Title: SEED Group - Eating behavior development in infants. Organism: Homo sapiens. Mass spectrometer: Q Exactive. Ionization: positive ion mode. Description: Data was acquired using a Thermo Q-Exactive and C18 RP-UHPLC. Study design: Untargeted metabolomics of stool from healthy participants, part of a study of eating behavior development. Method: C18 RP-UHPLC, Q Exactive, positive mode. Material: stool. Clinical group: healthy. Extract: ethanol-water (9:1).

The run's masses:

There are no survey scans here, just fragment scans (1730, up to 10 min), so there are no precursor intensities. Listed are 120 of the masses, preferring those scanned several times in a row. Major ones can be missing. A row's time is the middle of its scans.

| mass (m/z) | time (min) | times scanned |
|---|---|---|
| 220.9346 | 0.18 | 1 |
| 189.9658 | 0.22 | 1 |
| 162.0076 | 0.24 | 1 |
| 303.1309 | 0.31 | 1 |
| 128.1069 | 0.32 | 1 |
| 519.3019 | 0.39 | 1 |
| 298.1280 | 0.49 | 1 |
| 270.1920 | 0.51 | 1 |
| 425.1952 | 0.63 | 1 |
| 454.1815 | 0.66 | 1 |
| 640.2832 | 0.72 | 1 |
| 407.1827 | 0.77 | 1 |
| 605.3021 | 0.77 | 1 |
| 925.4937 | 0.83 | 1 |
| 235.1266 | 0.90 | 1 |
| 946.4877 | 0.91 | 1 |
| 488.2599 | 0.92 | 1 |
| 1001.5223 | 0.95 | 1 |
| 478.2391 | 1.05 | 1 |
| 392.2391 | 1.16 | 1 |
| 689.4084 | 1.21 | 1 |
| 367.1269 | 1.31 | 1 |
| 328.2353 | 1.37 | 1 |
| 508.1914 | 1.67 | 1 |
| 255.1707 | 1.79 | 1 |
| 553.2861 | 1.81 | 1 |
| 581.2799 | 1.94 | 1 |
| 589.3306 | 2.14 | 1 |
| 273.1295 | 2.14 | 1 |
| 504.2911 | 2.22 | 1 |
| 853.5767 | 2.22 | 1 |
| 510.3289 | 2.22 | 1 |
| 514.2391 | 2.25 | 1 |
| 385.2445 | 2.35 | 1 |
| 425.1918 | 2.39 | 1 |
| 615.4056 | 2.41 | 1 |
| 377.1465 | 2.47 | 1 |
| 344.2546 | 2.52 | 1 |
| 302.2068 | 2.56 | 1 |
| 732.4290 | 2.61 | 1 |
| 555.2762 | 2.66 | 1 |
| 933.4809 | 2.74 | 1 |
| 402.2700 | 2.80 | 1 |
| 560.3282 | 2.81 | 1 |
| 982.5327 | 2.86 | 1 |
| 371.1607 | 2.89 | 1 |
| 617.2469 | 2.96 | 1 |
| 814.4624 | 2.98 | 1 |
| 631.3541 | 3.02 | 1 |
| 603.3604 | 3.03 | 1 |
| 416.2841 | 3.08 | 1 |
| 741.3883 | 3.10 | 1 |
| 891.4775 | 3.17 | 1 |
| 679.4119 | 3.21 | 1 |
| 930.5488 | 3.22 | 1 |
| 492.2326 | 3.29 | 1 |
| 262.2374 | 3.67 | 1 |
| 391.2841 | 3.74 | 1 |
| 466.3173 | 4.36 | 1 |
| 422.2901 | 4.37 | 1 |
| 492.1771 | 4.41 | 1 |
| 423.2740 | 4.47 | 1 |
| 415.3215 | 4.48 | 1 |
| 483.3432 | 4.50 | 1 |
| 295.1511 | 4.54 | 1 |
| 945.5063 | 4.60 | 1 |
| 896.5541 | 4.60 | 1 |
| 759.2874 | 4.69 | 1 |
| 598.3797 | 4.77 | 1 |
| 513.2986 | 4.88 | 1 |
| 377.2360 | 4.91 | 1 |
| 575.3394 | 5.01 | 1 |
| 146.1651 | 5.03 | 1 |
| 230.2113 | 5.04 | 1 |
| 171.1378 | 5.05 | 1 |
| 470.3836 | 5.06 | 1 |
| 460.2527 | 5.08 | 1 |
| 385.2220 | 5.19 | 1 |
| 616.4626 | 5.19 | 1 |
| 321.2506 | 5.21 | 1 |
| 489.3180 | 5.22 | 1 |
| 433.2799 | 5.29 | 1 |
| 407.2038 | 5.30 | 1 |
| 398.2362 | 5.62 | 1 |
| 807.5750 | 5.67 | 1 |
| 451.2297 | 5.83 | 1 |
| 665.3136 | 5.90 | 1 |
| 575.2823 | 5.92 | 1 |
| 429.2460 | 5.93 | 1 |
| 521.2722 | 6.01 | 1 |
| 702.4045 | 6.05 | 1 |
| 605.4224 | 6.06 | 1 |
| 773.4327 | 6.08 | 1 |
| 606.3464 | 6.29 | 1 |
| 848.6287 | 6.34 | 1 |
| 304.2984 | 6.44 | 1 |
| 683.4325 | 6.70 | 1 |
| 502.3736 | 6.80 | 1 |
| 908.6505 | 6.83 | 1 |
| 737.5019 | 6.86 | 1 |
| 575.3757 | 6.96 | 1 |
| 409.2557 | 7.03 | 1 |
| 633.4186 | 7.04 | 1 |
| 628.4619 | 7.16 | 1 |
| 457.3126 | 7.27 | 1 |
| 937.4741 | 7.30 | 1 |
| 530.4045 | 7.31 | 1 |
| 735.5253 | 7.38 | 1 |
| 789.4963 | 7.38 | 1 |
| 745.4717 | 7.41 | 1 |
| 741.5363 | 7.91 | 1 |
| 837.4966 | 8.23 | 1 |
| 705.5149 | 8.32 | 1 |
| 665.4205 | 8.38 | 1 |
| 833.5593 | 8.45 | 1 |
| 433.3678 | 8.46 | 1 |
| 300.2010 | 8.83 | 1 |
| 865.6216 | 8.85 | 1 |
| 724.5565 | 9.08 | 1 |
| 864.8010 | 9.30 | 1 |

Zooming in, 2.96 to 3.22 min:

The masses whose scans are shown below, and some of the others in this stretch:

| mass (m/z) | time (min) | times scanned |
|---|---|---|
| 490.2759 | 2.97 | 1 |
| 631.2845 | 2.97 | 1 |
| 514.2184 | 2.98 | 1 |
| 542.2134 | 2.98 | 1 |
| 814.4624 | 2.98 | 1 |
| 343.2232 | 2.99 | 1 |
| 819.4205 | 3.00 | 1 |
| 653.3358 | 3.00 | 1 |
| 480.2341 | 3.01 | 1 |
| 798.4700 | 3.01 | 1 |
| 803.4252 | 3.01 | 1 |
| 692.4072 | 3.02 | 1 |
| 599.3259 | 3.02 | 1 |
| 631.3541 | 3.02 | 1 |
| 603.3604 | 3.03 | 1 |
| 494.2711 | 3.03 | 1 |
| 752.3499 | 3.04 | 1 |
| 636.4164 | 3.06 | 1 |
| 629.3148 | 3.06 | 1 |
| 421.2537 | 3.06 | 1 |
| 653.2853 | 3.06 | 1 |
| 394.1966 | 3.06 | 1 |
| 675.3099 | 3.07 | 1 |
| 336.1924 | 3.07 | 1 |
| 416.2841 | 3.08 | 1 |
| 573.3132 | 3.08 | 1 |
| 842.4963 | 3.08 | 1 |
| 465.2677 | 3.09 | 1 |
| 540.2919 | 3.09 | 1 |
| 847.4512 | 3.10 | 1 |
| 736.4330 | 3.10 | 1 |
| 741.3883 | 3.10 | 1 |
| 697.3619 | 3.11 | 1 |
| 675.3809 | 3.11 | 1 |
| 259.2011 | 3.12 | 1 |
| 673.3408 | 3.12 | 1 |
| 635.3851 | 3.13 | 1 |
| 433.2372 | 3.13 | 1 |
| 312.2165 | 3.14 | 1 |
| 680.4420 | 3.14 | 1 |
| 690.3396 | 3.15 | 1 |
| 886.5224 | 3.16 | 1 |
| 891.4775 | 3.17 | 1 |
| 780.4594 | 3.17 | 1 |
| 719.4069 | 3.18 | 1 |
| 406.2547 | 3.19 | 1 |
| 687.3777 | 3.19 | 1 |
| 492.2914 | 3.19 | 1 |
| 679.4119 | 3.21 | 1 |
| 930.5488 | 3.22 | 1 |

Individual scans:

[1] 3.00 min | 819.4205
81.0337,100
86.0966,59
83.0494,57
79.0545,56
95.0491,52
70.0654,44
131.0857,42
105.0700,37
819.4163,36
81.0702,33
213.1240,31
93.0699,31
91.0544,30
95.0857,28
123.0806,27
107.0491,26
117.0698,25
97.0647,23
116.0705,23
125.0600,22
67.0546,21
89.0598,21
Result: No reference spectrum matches. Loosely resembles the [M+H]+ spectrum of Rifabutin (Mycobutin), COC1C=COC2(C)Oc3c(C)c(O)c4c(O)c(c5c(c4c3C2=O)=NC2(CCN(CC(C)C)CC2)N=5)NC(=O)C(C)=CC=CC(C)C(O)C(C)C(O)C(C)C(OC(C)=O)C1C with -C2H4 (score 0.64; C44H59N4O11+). No formula scored well. Small ions: 131.0857 C10H11+, 125.0600 C7H9O2+, 123.0806 C8H11O+, 117.0698 C9H9+, 116.0705 C5H10NO2+, 105.0700 C8H9+, 95.0857 C7H11+, 95.0491 C6H7O+, 93.0699 C7H9+, 91.0544 C7H7+, 89.0598 C4H9O2+, 86.0966 C5H12N+, 83.0494 C5H7O+, 81.0702 C6H9+, 81.0337 C5H5O+, 79.0545 C6H7+, 70.0654 C4H8N+, 67.0546 C5H7+. Possible markers: 91.0544 (benzyl or tropylium), 89.0598 (polyethylene glycol unit), 86.0966 (leucine or isoleucine immonium).

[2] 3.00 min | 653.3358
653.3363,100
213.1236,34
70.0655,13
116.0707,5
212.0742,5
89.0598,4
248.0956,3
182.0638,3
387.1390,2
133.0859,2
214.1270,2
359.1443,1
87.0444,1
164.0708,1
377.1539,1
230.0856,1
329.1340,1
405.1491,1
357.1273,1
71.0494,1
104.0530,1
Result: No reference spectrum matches. No formula scored well. Small ions: 116.0707 C5H10NO2+, 89.0598 C4H9O2+, 70.0655 C4H8N+. Possible markers: 70.0655 (proline immonium).

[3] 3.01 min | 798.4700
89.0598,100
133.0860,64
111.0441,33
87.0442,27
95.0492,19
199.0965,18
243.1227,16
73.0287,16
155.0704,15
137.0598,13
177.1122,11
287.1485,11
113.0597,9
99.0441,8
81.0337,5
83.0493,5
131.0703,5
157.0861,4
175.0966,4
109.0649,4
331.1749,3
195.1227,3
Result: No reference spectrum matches. No formula scored well. Small ions: 155.0704 C8H11O3+, 113.0597 C6H9O2+, 111.0441 C6H7O2+, 99.0441 C5H7O2+, 95.0492 C6H7O+, 89.0598 C4H9O2+, 87.0442 C4H7O2+, 83.0493 C5H7O+, 81.0337 C5H5O+, 73.0287 C3H5O2+. Possible markers: 89.0598 (polyethylene glycol unit).

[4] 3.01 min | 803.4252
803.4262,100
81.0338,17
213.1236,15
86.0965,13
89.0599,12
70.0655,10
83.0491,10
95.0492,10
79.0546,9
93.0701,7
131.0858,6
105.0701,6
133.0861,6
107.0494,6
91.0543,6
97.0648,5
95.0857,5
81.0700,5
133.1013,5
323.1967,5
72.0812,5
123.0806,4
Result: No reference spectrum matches. No formula scored well. Small ions: 131.0858 C10H11+, 123.0806 C8H11O+, 107.0494 C7H7O+, 105.0701 C8H9+, 97.0648 C6H9O+, 95.0857 C7H11+, 95.0492 C6H7O+, 93.0701 C7H9+, 91.0543 C7H7+, 89.0599 C4H9O2+, 86.0965 C5H12N+, 83.0491 C5H7O+, 81.0700 C6H9+, 81.0338 C5H5O+, 79.0546 C6H7+, 72.0812 C4H10N+, 70.0655 C4H8N+. Possible markers: 91.0543 (benzyl or tropylium), 89.0599 (polyethylene glycol unit), 86.0965 (leucine or isoleucine immonium).

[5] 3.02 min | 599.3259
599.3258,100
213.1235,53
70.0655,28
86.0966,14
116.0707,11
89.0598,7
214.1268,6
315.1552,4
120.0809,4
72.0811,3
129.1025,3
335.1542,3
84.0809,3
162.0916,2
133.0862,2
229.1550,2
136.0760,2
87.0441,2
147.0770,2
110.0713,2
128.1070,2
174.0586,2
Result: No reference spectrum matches. No formula scored well. Small ions: 129.1025 C6H13N2O+, 120.0809 C8H10N+, 116.0707 C5H10NO2+, 89.0598 C4H9O2+, 86.0966 C5H12N+, 72.0811 C4H10N+, 70.0655 C4H8N+. Possible markers: 86.0966 (leucine or isoleucine immonium), 70.0655 (proline immonium).

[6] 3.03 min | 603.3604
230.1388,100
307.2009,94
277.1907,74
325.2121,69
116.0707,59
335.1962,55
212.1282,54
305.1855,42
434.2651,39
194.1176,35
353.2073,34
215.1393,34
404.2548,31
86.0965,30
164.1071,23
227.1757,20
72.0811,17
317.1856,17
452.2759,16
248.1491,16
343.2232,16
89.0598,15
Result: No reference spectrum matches. No formula scored well. Small ions: 164.1071 C10H14NO+, 116.0707 C5H10NO2+, 89.0598 C4H9O2+, 86.0965 C5H12N+, 72.0811 C4H10N+. Possible markers: 86.0965 (leucine or isoleucine immonium).

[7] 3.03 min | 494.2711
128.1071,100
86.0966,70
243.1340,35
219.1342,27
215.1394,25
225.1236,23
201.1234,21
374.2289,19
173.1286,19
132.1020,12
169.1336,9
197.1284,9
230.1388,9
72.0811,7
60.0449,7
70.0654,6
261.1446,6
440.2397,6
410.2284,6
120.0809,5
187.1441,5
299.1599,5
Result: C21H40N3O10+; most likely C21H39N3O10 as [M+H]+. No structure assigned.
Assigned peaks: 60.0449 C2H6NO+; 70.0654 C4H8N+; 72.0811 C4H10N+; 86.0966 C5H12N+; 120.0809 C8H10N+; 128.1071 C7H14NO+; 132.1020 C6H14NO2+; 169.1336 C9H17N2O+; 173.1286 C8H17N2O2+; 187.1441 C9H19N2O2+; 197.1284 C10H17N2O2+; 201.1234 C9H17N2O3+; 215.1394 C10H19N2O3+; 219.1342 C9H19N2O4+; 225.1236 C11H17N2O3+; 230.1388 C11H20NO4+; 243.1340 C11H19N2O4+; 261.1446 C11H21N2O5+; 299.1599 C14H23N2O5+ (C7H17NO5 lost); 374.2289 C17H32N3O6+ (C4H8O4 lost); 410.2284 C20H32N3O6+; 440.2397 C21H34N3O7+ (3 H2O lost)

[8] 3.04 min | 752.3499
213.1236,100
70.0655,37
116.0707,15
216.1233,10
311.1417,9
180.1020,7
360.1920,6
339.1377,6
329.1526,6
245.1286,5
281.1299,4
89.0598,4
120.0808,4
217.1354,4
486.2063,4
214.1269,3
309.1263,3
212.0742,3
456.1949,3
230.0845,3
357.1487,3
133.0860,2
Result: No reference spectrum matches. No formula scored well. Small ions: 116.0707 C5H10NO2+, 70.0655 C4H8N+. Possible markers: 70.0655 (proline immonium).

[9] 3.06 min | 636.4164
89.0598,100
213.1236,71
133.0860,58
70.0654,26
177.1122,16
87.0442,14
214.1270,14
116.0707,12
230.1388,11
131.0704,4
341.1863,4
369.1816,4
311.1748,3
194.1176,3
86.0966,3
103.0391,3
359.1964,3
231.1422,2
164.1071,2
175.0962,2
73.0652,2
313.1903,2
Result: Ion formula C28H62NO14+; adduct and structure open. Class: Organooxygen compounds.
Assigned peaks: 87.0442 C4H7O2+; 89.0598 C4H9O2+; 131.0704 C6H11O3+; 177.1122 C8H17O4+; 230.1388 C11H20NO4+

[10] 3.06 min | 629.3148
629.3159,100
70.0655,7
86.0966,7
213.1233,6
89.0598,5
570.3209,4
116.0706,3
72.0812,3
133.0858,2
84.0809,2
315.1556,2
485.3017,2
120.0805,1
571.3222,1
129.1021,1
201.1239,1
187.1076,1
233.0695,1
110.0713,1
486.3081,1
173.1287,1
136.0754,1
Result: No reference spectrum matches. No formula scored well. Small ions: 173.1287 C8H17N2O2+, 120.0805 C8H10N+, 116.0706 C5H10NO2+, 110.0713 C5H8N3+, 89.0598 C4H9O2+, 86.0966 C5H12N+, 84.0809 C5H10N+, 72.0812 C4H10N+, 70.0655 C4H8N+. Possible markers: 120.0805 (phenylalanine immonium), 89.0598 (polyethylene glycol unit), 86.0966 (leucine or isoleucine immonium).

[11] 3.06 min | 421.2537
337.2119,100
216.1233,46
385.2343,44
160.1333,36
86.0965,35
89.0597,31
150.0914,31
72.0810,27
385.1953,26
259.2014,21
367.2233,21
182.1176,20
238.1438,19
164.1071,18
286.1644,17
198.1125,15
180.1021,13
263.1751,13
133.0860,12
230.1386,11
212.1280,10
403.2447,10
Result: C19H37N2O8+; most likely C19H36N2O8 as [M+H]+. No structure assigned.
Assigned peaks: 72.0810 C4H10N+; 86.0965 C5H12N+; 89.0597 C4H9O2+; 150.0914 C9H12NO+; 160.1333 C8H18NO2+; 164.1071 C10H14NO+; 180.1021 C10H14NO2+; 182.1176 C10H16NO2+; 198.1125 C10H16NO3+; 212.1280 C11H18NO3+; 216.1233 C10H18NO4+; 230.1386 C11H20NO4+ (C8H17NO4 lost); 259.2014 C13H27N2O3+ (C6H10O5 lost); 286.1644 C14H24NO5+ (C5H13NO3 lost); 337.2119 C18H29N2O4+; 367.2233 C19H31N2O5+ (3 H2O lost); 385.2343 C19H33N2O6+ (2 H2O lost); 403.2447 C19H35N2O7+ (H2O lost)

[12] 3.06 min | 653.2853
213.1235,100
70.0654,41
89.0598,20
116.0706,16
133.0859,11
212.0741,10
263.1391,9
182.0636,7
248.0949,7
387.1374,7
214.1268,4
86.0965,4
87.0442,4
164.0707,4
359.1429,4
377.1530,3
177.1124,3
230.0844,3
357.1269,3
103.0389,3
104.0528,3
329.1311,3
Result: C30H45N4O10S+; most likely C30H44N4O10S as [M+H]+. No structure assigned.
Assigned peaks: 70.0654 C4H8N+; 86.0965 C5H12N+; 89.0598 C4H9O2+; 116.0706 C5H10NO2+; 182.0636 C9H12NOS+; 212.0741 C10H14NO2S+; 213.1235 C10H17N2O3+; 248.0949 C10H18NO4S+; 263.1391 C14H19N2O3+; 387.1374 C20H23N2O4S+
Possible structures for C30H44N4O10S [M+H]+ (probability): 0.22 CSCCC(NCC(=O)C(O)C(O)C(O)CO)C(=O)NC(Cc1ccccc1)C(=O)N1CCCC1C(=O)N1CCCC1C(=O)O (in silico); 0.78 something else

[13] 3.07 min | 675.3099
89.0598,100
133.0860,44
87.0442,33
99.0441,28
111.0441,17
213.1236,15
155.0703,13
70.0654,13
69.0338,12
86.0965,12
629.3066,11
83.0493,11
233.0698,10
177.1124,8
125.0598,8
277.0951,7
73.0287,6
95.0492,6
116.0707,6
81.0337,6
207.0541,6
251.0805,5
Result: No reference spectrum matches. Ranked ion formulas (unconfirmed): C34H47N2O12+, score 0.39. Losses from the precursor: CH2O2 to 629.3066. Small ions: 155.0703 C8H11O3+, 125.0598 C7H9O2+, 116.0707 C5H10NO2+, 111.0441 C6H7O2+, 99.0441 C5H7O2+, 95.0492 C6H7O+, 89.0598 C4H9O2+, 87.0442 C4H7O2+, 86.0965 C5H12N+, 83.0493 C5H7O+, 81.0337 C5H5O+, 73.0287 C3H5O2+, 70.0654 C4H8N+, 69.0338 C4H5O+. Possible markers: 89.0598 (polyethylene glycol unit).

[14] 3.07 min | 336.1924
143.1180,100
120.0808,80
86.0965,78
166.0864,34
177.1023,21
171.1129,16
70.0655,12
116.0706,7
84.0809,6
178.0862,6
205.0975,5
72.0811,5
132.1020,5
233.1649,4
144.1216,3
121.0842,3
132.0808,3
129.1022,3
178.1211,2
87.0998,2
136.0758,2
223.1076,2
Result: Tentatively Gly-Leu-Phe, CC(C)CC(NC(=O)CN)C(=O)NC(Cc1ccccc1)C(=O)O or a related isomer (C17H25N3O4, [M+H]+).
Assigned peaks: 70.0655 C4H8N+; 72.0811 C4H10N+; 84.0809 C5H10N+; 86.0965 C5H12N+; 116.0706 C5H10NO2+; 120.0808 C8H10N+; 132.1020 C6H14NO2+; 143.1180 C7H15N2O+ (C10H11NO3 lost); 166.0864 C9H12NO2+ (C8H14N2O2 lost); 171.1129 C8H15N2O2+ (C9H11NO2 lost); 177.1023 C10H13N2O+ (C7H13NO3 lost); 178.0862 C10H12NO2+ (C7H14N2O2 lost); 205.0975 C11H13N2O2+ (C6H13NO2 lost)
Possible structures for C17H25N3O4 [M+H]+ (probability): 0.29 Gly-Leu-Phe, CC(C)CC(NC(=O)CN)C(=O)NC(Cc1ccccc1)C(=O)O; 0.05 Gly-Phe-Leu, CC(C)CC(NC(=O)C(Cc1ccccc1)NC(=O)CN)C(=O)O; 0.05 Gly-Phe-Ile, CCC(C)C(NC(=O)C(Cc1ccccc1)NC(=O)CN)C(=O)O; 0.05 Gly-Ile-Phe, CCC(C)C(NC(=O)CN)C(=O)NC(Cc1ccccc1)C(=O)O; 0.56 something else

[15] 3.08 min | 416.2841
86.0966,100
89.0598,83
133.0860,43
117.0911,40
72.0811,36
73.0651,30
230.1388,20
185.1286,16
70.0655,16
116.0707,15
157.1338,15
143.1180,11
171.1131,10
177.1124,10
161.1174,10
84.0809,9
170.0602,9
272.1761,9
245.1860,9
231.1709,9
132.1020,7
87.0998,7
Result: Ion formula C18H42NO9+; adduct and structure open. A better scan would help confirm this.
Assigned peaks: 73.0651 C4H9O+; 89.0598 C4H9O2+; 117.0911 C6H13O2+; 161.1174 C8H17O3+; 177.1124 C8H17O4+

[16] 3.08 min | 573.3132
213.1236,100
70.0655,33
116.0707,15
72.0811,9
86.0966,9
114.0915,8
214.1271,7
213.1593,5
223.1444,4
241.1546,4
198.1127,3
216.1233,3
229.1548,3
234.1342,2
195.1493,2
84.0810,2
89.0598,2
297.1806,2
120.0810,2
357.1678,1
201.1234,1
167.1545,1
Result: Ion formula probably C26H45N4O10+. A better scan would help confirm this.
Assigned peaks: 70.0655 C4H8N+; 72.0811 C4H10N+; 86.0966 C5H12N+; 114.0915 C6H12NO+; 116.0707 C5H10NO2+; 213.1236 C10H17N2O3+; 213.1593 C11H21N2O2+

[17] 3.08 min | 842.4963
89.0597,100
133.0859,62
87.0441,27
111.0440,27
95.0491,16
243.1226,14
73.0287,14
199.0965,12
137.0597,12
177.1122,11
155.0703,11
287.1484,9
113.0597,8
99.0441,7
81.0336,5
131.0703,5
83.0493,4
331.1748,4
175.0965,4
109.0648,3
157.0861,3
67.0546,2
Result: Ion formula probably C36H76NO20+. This ion alone may not settle the call.
Assigned peaks: 73.0287 C3H5O2+; 81.0336 C5H5O+; 83.0493 C5H7O+; 87.0441 C4H7O2+; 89.0597 C4H9O2+; 95.0491 C6H7O+; 99.0441 C5H7O2+; 111.0440 C6H7O2+; 113.0597 C6H9O2+; 131.0703 C6H11O3+; 137.0597 C8H9O2+; 155.0703 C8H11O3+; 177.1122 C8H17O4+; 199.0965 C10H15O4+; 243.1226 C12H19O5+; 287.1484 C14H23O6+

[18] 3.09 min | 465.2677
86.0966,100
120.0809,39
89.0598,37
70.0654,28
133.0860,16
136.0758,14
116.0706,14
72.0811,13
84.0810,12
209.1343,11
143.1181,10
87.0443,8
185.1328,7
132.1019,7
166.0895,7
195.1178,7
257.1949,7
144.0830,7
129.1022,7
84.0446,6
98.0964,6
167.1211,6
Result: Ion formula probably C23H37N4O6+. A better scan would help confirm this.
Assigned peaks: 70.0654 C4H8N+; 72.0811 C4H10N+; 84.0446 C4H6NO+; 84.0810 C5H10N+; 86.0966 C5H12N+; 87.0443 C4H7O2+; 98.0964 C6H12N+; 116.0706 C5H10NO2+; 120.0809 C8H10N+; 129.1022 C6H13N2O+; 132.1019 C6H14NO2+; 136.0758 C8H10NO+; 143.1181 C7H15N2O+; 185.1328 C14H17+; 195.1178 C15H15+

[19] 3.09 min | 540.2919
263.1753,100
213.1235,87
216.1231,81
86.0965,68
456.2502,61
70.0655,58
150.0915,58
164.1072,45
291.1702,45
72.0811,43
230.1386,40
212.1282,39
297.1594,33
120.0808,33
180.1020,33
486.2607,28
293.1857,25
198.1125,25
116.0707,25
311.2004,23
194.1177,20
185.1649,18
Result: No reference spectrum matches. Ranked ion formulas (unconfirmed): C26H42N3O9+, score 0.16. Losses from the precursor: 3 H2O to 486.2607. Small ions: 164.1072 C10H14NO+, 150.0915 C9H12NO+, 120.0808 C8H10N+, 116.0707 C5H10NO2+, 86.0965 C5H12N+, 72.0811 C4H10N+, 70.0655 C4H8N+. Possible markers: 120.0808 (phenylalanine immonium), 86.0965 (leucine or isoleucine immonium), 70.0655 (proline immonium).

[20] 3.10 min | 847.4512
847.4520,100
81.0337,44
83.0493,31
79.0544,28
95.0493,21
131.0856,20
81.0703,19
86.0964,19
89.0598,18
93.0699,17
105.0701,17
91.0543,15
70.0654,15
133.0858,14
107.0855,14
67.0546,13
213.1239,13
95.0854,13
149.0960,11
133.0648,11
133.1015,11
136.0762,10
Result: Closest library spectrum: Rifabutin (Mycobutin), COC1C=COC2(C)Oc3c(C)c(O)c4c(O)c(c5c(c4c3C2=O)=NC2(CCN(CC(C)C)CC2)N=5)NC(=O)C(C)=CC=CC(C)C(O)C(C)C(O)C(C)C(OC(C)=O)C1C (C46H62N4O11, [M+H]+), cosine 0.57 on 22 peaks; too weak to name it. No formula scored well. Small ions: 136.0762 C8H10NO+, 131.0856 C10H11+, 107.0855 C8H11+, 105.0701 C8H9+, 95.0854 C7H11+, 95.0493 C6H7O+, 93.0699 C7H9+, 91.0543 C7H7+, 89.0598 C4H9O2+, 86.0964 C5H12N+, 83.0493 C5H7O+, 81.0703 C6H9+, 81.0337 C5H5O+, 79.0544 C6H7+, 70.0654 C4H8N+, 67.0546 C5H7+. Possible markers: 136.0762 (tyrosine immonium), 91.0543 (benzyl or tropylium), 89.0598 (polyethylene glycol unit).

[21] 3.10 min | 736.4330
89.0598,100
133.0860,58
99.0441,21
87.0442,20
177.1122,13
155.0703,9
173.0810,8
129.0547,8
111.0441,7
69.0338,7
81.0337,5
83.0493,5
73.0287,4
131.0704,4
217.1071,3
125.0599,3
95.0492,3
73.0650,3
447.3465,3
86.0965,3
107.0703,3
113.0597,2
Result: C32H66NO17+; most likely C32H62O17 as [M+NH4]+. No structure assigned.
Assigned peaks: 69.0338 C4H5O+; 73.0287 C3H5O2+; 81.0337 C5H5O+; 83.0493 C5H7O+; 87.0442 C4H7O2+; 89.0598 C4H9O2+; 99.0441 C5H7O2+; 111.0441 C6H7O2+; 129.0547 C6H9O3+; 131.0704 C6H11O3+; 155.0703 C8H11O3+; 173.0810 C8H13O4+; 177.1122 C8H17O4+
Possible structures for C32H62O17 [M+NH4]+ (probability): 0.12 OCCOCCOCCOCCOCCOCCOCCOC1COC2C(OCCOCCOCCOCCOCCOCCO)COC12 (in silico); 0.88 something else

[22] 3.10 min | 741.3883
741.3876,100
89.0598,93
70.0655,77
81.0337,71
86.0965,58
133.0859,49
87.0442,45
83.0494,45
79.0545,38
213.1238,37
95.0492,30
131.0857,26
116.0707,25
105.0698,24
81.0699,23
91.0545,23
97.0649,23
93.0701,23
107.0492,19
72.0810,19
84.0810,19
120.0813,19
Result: Appears at about the same time as scan 21, and together they fit one molecule, C32H62O17, as [M+NH4]+ there and [M+Na]+ here. Without that clue: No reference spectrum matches. No formula scored well. Small ions: 131.0857 C10H11+, 120.0813 C8H10N+, 116.0707 C5H10NO2+, 107.0492 C7H7O+, 105.0698 C8H9+, 97.0649 C6H9O+, 95.0492 C6H7O+, 93.0701 C7H9+, 91.0545 C7H7+, 89.0598 C4H9O2+, 87.0442 C4H7O2+, 86.0965 C5H12N+, 84.0810 C5H10N+, 83.0494 C5H7O+, 81.0699 C6H9+, 81.0337 C5H5O+, 79.0545 C6H7+, 72.0810 C4H10N+, 70.0655 C4H8N+. Possible markers: 120.0813 (phenylalanine immonium), 91.0545 (benzyl or tropylium), 89.0598 (polyethylene glycol unit).

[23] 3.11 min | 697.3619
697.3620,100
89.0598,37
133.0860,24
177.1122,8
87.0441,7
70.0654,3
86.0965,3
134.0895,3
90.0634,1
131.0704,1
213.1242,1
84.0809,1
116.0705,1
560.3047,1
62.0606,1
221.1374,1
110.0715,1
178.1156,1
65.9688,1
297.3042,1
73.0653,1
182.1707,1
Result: Ion formula probably C32H57O16+. A better scan would help confirm this.
Assigned peaks: 87.0441 C4H7O2+; 89.0598 C4H9O2+; 177.1122 C8H17O4+; 697.3620 C32H57O16+ (precursor)

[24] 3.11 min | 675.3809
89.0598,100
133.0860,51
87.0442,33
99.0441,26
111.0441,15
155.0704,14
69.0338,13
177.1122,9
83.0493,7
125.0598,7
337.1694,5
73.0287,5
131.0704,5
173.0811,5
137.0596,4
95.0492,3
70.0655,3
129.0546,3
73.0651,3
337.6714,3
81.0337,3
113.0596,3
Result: Ion formula probably C30H59O16+.
Assigned peaks: 69.0338 C4H5O+; 73.0287 C3H5O2+; 83.0493 C5H7O+; 87.0442 C4H7O2+; 89.0598 C4H9O2+; 99.0441 C5H7O2+; 111.0441 C6H7O2+; 125.0598 C7H9O2+; 131.0704 C6H11O3+; 155.0704 C8H11O3+; 173.0811 C8H13O4+; 177.1122 C8H17O4+

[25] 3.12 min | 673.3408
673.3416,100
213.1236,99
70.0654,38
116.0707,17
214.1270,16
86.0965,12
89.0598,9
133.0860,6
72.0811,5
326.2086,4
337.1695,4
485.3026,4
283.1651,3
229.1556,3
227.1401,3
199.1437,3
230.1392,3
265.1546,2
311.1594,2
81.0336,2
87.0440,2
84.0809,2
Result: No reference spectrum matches. No formula scored well. Small ions: 116.0707 C5H10NO2+, 89.0598 C4H9O2+, 86.0965 C5H12N+, 72.0811 C4H10N+, 70.0654 C4H8N+. Possible markers: 70.0654 (proline immonium).

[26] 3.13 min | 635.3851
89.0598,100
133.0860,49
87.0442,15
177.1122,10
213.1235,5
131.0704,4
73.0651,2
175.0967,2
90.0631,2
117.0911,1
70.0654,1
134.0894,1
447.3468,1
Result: Likely HO-PEG14-OH, OCCOCCOCCOCCOCCOCCOCCOCCOCCOCCOCCOCCOCCOCCO (C28H58O15, [M+H]+). Class: Organooxygen compounds.
Assigned peaks: 87.0442 C4H7O2+; 89.0598 C4H9O2+; 177.1122 C8H17O4+
Possible structures for C28H58O15 [M+H]+ (probability): 0.83 HO-PEG14-OH, OCCOCCOCCOCCOCCOCCOCCOCCOCCOCCOCCOCCOCCOCCO; 0.17 something else

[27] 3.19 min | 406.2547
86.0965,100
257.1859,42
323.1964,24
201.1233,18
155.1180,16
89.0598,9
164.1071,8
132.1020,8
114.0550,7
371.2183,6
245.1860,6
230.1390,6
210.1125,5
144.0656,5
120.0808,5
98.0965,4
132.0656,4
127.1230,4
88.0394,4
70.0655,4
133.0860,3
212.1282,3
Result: Ion formula probably C18H36N3O7+.
Assigned peaks: 86.0965 C5H12N+; 89.0598 C4H9O2+; 98.0965 C6H12N+; 114.0550 C5H8NO2+; 120.0808 C8H10N+; 127.1230 C7H15N2+; 132.0656 C5H10NO3+; 132.1020 C6H14NO2+; 144.0656 C6H10NO3+; 155.1180 C8H15N2O+; 164.1071 C10H14NO+; 201.1233 C9H17N2O3+; 210.1125 C11H16NO3+; 230.1390 C11H20NO4+ (C7H16N2O3 lost); 245.1860 C12H25N2O3+ (C6H11NO4 lost); 257.1859 C13H25N2O3+ (C5H11NO4 lost); 323.1964 C17H27N2O4+; 371.2183 C18H31N2O6+ (H2O + NH3 lost)

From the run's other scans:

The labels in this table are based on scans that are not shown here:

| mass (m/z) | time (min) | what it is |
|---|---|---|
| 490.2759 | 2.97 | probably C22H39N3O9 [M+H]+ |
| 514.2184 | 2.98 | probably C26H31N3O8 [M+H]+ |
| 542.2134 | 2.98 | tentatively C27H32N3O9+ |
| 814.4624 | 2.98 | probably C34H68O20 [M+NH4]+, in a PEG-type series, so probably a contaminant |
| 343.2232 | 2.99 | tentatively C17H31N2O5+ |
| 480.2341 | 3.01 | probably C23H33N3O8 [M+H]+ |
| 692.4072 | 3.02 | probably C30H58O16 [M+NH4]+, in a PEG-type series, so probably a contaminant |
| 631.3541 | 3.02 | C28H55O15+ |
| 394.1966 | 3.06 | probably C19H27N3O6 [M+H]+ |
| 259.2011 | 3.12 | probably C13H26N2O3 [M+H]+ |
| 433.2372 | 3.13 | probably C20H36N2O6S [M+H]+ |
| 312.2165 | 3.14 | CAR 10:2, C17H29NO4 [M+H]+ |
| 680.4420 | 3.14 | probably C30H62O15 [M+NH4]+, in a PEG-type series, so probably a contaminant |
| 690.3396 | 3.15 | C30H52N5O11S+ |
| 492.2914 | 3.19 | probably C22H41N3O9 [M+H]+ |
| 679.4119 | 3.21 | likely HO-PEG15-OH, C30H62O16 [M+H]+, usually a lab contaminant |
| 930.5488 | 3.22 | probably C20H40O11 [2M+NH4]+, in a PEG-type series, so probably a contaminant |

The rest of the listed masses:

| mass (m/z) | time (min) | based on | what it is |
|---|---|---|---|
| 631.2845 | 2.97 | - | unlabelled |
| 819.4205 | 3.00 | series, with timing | probably [M+Na]+ of the molecule that gives 814.4624 (C34H68O20), in a PEG-type series, so probably a contaminant |
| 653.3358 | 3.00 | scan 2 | unlabelled |
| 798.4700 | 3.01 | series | likely an ethoxylated polymer, in a series 44.026 Da apart in neutral mass |
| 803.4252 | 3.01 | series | likely an ethoxylated polymer, in a series 44.026 Da apart in neutral mass |
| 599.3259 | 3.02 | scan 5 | unlabelled |
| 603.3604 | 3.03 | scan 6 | unlabelled |
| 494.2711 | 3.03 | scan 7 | probably C21H39N3O10 [M+H]+ |
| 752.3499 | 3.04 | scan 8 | unlabelled |
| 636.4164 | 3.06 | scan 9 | C28H62NO14+, in a PEG-type series, so probably a contaminant |
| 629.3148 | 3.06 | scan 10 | unlabelled |
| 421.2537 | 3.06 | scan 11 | probably C19H36N2O8 [M+H]+ |
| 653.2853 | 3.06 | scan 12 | probably C30H44N4O10S [M+H]+ |
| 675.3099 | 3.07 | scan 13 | unlabelled |
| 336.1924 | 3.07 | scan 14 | tentatively Gly-Leu-Phe or an isomer, C17H25N3O4 [M+H]+ |
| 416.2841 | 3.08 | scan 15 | probably C18H42NO9+ |
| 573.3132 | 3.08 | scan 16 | tentatively C26H45N4O10+ |
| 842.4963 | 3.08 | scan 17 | tentatively C36H76NO20+, in a PEG-type series, so probably a contaminant |
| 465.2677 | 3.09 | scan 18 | tentatively C23H37N4O6+ |
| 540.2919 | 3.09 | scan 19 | unlabelled |
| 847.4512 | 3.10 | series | likely an ethoxylated polymer, in a series 44.026 Da apart in neutral mass |
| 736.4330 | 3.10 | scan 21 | probably C32H62O17 [M+NH4]+, in a PEG-type series, so probably a contaminant |
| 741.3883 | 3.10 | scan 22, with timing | probably [M+Na]+ of the molecule that gives 736.4330 (C32H62O17), in a PEG-type series, so probably a contaminant |
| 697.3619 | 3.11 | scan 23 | tentatively C32H57O16+ |
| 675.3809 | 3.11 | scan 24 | tentatively C30H59O16+ |
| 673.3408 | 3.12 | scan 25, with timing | probably [M+K]+ of the molecule that gives 635.3851 (likely HO-PEG14-OH), usually a lab contaminant |
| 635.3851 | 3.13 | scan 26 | likely HO-PEG14-OH, C28H58O15 [M+H]+, usually a lab contaminant |
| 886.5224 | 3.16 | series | likely an ethoxylated polymer, in a series 44.026 Da apart in neutral mass |
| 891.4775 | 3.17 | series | likely an ethoxylated polymer, in a series 44.026 Da apart in neutral mass |
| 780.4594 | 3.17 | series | likely an ethoxylated polymer, in a series 44.026 Da apart in neutral mass |
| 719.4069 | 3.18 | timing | probably [M+H]+ of the molecule that gives 736.4330 (C32H62O17), in a PEG-type series, so probably a contaminant |
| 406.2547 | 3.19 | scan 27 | tentatively C18H36N3O7+ |
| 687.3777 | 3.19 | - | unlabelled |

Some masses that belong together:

- At 2.98 min, 2 masses probably come from one molecule, C34H68O20, in a PEG-type series, so probably a contaminant: 814.4624 [M+NH4]+ and 819.4205 [M+Na]+.
- At 3.10 min, 3 masses probably come from one molecule, C32H62O17, in a PEG-type series, so probably a contaminant: 736.4330 [M+NH4]+, 719.4069 [M+H]+ and 741.3883 [M+Na]+.
- At 3.13 min, 2 masses probably come from one molecule, likely HO-PEG14-OH (C28H58O15), usually a lab contaminant: 635.3851 [M+H]+ and 673.3408 [M+K]+.